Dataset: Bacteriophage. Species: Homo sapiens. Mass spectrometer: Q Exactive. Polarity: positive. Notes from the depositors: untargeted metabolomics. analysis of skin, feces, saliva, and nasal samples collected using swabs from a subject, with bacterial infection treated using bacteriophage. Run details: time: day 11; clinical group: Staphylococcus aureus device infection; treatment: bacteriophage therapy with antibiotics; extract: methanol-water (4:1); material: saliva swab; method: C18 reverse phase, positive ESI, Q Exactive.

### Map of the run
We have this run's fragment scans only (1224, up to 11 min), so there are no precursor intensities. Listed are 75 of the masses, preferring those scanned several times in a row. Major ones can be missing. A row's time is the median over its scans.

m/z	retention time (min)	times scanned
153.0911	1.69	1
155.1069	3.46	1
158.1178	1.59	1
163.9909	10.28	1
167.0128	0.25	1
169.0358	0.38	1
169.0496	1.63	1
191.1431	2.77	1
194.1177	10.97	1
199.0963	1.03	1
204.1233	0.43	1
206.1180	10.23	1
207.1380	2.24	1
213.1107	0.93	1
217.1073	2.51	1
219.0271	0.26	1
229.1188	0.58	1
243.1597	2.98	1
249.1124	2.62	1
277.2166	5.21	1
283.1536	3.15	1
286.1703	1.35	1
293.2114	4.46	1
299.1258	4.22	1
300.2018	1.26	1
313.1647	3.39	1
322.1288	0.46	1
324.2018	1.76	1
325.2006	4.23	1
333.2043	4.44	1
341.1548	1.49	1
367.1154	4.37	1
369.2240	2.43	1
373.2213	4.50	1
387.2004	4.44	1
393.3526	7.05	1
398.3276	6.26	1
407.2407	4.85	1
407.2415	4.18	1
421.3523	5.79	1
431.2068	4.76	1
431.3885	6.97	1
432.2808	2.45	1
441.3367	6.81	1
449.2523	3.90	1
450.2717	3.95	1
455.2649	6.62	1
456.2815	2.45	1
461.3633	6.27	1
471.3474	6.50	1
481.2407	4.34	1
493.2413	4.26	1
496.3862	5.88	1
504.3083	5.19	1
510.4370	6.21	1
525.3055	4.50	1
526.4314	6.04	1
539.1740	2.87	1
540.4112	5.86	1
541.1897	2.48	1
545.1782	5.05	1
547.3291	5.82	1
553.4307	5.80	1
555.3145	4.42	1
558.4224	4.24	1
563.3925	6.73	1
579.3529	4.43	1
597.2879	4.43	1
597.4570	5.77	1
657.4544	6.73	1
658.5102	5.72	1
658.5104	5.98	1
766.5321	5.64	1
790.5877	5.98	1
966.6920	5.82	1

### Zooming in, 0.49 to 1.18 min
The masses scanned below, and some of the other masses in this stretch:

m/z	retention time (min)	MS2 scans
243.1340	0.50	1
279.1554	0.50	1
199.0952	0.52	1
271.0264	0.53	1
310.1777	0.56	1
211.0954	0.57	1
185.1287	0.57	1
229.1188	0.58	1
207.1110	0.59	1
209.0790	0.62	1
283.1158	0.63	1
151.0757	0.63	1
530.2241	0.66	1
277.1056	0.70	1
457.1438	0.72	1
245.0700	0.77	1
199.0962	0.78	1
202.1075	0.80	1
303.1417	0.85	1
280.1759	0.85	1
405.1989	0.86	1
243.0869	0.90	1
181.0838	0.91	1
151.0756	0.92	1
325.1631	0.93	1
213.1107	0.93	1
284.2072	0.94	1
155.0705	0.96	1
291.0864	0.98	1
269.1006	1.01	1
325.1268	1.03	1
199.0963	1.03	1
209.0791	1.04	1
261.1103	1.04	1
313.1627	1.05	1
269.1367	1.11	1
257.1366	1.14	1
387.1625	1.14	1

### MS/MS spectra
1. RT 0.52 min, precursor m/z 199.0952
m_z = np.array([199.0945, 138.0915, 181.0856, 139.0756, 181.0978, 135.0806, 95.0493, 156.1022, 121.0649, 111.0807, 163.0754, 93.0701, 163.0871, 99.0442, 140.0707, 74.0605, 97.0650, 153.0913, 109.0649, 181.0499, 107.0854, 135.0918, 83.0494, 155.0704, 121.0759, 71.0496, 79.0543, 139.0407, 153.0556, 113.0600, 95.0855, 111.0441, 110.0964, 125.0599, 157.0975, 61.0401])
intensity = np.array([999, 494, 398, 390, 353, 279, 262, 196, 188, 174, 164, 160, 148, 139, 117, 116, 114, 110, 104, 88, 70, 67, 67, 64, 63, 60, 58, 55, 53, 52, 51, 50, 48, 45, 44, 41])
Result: Best ion formula, uncertain: C8H16NaO4+. Another ion of the same compound would help confirm this.

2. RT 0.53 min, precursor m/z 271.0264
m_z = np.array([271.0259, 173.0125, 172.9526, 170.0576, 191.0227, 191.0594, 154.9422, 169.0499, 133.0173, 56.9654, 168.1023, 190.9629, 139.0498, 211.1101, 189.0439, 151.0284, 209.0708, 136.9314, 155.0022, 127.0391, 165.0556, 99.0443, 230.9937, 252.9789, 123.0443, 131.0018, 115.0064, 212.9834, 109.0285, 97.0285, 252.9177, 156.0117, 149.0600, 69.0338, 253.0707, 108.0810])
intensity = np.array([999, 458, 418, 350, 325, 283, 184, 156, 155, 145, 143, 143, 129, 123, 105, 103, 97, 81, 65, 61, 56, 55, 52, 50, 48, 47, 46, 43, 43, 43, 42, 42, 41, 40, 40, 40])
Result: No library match. No formula scored well. Losses from the precursor: HPO3 to 191.0594. Fragments with one fitting formula: 169.0499 C8H9O4+, 127.0391 C6H7O3+, 123.0443 C7H7O2+, 109.0285 C6H5O2+, 99.0443 C5H7O2+.

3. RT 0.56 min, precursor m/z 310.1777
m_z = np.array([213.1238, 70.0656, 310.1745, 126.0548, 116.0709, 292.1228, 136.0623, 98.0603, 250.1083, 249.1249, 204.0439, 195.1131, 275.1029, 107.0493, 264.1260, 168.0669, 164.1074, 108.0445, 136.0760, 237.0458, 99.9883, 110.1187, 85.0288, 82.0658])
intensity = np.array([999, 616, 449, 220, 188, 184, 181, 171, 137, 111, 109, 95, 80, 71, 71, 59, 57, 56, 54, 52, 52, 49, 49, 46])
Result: Likely Pro-Pro-Pro, O=C(O)C1CCCN1C(=O)C1CCCN1C(=O)C1CCCN1 or a close isomer (C15H23N3O4, [M+H]+). Estimated probability 0.75.

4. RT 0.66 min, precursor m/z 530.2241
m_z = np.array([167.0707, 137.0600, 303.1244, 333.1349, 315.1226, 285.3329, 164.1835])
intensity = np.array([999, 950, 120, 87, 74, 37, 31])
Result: Likely formula C24H32O12 ([M+NH4]+, ion C24H36NO12+). Estimated probability 0.99.

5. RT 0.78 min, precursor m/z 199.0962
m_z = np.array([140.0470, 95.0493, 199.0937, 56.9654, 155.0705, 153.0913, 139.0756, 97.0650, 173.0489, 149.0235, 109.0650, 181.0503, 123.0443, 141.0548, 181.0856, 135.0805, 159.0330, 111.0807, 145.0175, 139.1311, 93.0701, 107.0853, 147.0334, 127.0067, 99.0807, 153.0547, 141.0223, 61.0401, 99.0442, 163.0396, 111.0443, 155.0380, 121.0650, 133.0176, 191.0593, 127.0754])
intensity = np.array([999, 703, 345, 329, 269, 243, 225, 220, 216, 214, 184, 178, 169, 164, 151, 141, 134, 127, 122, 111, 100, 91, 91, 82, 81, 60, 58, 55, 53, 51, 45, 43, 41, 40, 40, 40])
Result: Likely formula C10H14O4 ([M+H]+, ion C10H15O4+). This scan alone may not settle the call. Estimated probability 0.79.

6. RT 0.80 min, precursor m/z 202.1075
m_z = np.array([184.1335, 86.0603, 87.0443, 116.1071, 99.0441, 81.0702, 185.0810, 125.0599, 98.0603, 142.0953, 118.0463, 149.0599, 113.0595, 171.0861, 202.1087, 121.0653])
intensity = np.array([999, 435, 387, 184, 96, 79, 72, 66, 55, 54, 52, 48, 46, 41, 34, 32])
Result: Best ion formula, uncertain: C9H16NO4+. Estimated probability 0.83.

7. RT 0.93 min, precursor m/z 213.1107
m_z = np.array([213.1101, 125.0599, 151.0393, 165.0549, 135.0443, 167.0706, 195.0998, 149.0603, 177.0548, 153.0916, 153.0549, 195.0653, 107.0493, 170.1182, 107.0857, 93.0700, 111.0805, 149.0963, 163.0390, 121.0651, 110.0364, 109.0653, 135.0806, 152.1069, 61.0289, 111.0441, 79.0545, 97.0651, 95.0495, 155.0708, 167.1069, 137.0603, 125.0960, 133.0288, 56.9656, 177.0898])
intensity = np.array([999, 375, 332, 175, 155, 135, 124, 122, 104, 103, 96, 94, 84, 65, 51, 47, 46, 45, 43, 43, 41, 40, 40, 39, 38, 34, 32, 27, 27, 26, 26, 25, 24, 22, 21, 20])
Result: Best ion formula, uncertain: C9H18NaO4+. This spectrum alone may not be enough to confirm it.

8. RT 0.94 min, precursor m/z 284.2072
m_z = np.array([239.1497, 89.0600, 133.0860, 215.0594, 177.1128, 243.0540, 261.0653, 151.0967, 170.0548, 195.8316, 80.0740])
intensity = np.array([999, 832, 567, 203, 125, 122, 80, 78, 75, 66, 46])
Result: Likely formula C12H26O6 ([M+NH4]+, ion C12H30NO6+). Estimated probability 0.86.
Ranked candidates for C12H26O6 [M+NH4]+: 3,6,9,12,15-Pentaoxaheptadecan-1-ol, CCOCCOCCOCCOCCOCCO, p=30%; not listed, p=70%

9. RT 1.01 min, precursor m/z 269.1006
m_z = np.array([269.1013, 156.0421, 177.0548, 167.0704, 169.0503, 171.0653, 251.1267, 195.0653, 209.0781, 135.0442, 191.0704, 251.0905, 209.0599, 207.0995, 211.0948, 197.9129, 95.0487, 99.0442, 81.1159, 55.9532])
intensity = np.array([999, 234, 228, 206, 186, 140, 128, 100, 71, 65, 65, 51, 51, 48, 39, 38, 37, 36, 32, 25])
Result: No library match. Tentative formulas, best first: C11H18NaO6+ 0.22. Losses from the precursor: H2O to 251.0905. Fragments with one fitting formula: 99.0442 C5H7O2+.

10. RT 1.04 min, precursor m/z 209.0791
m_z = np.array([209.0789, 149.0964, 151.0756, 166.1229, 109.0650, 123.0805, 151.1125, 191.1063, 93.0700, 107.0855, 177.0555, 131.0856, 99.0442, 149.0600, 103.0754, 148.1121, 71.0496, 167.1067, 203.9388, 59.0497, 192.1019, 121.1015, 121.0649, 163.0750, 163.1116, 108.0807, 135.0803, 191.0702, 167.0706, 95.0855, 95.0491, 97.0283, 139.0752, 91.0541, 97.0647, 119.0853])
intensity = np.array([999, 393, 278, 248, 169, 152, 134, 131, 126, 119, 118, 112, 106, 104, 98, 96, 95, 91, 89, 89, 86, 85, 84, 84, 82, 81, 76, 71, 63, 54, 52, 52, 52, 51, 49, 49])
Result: Best ion formula, uncertain: C9H14NaO4+. This scan alone may not settle the call. Estimated probability 0.73.

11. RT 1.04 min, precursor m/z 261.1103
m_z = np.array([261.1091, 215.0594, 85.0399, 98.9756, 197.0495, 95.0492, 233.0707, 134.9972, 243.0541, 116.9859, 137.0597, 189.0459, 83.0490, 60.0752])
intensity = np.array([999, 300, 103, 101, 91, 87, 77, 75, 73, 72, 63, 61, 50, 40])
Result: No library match. No formula scored well. Fragments with one fitting formula: 95.0492 C6H7O+, 85.0399 C3H5N2O+, 83.0490 C5H7O+.

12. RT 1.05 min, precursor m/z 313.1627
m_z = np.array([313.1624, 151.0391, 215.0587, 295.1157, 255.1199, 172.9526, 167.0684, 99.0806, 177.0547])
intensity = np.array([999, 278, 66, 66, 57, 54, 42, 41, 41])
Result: Best ion formula, uncertain: C14H26NaO6+. This scan alone may not settle the call. Estimated probability 0.69.

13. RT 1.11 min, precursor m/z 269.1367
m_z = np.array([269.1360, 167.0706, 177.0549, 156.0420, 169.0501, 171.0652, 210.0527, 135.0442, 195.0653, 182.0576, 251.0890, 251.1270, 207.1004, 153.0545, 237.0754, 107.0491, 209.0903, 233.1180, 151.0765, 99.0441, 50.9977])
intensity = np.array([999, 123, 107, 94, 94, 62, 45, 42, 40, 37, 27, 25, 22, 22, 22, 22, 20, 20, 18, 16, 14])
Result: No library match. No formula scored well. Losses from the precursor: H2O to 251.1270. Fragments with one fitting formula: 153.0545 C8H9O3+, 107.0491 C7H7O+, 99.0441 C5H7O2+.

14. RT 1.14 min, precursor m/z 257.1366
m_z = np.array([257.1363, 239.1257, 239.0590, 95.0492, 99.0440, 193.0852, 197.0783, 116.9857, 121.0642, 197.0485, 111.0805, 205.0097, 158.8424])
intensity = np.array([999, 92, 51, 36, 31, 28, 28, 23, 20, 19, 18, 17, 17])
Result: Likely formula C11H22O5 ([M+Na]+, ion C11H22NaO5+). This scan alone may not settle the call. Estimated probability 0.75.

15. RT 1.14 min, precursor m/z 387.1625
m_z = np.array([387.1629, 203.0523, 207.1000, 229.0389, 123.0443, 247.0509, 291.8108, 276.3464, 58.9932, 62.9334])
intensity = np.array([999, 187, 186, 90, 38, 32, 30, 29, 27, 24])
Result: Likely formula C16H28O9 ([M+Na]+, ion C16H28NaO9+). Estimated probability 0.96.

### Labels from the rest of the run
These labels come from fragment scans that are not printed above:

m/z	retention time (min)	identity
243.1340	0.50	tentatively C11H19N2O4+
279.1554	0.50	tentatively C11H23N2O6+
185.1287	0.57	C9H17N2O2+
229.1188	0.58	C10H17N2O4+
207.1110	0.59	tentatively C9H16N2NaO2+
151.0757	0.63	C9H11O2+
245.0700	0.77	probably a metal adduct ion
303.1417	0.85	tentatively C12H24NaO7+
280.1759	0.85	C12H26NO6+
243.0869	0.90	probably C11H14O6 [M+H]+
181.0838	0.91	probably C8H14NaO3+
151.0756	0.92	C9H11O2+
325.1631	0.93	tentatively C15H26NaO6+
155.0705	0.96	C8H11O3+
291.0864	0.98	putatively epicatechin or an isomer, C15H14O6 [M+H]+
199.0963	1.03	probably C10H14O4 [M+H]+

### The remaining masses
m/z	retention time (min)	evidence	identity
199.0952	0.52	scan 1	tentatively C8H16NaO4+
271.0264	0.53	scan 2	unassigned
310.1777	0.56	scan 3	likely Pro-Pro-Pro or an isomer, C15H23N3O4 [M+H]+
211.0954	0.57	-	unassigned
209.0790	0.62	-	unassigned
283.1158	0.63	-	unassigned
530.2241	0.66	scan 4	probably C24H32O12 [M+NH4]+
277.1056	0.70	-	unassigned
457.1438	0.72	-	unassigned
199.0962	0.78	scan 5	probably C10H14O4 [M+H]+
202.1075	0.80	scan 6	tentatively C9H16NO4+
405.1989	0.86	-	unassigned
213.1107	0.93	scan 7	tentatively C9H18NaO4+
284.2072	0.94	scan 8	probably C12H26O6 [M+NH4]+
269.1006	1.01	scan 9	unassigned
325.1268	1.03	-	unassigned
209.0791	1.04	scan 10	tentatively C9H14NaO4+
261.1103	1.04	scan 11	unassigned
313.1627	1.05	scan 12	tentatively C14H26NaO6+
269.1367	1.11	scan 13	unassigned
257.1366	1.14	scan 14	probably C11H22O5 [M+Na]+
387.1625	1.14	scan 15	probably C16H28O9 [M+Na]+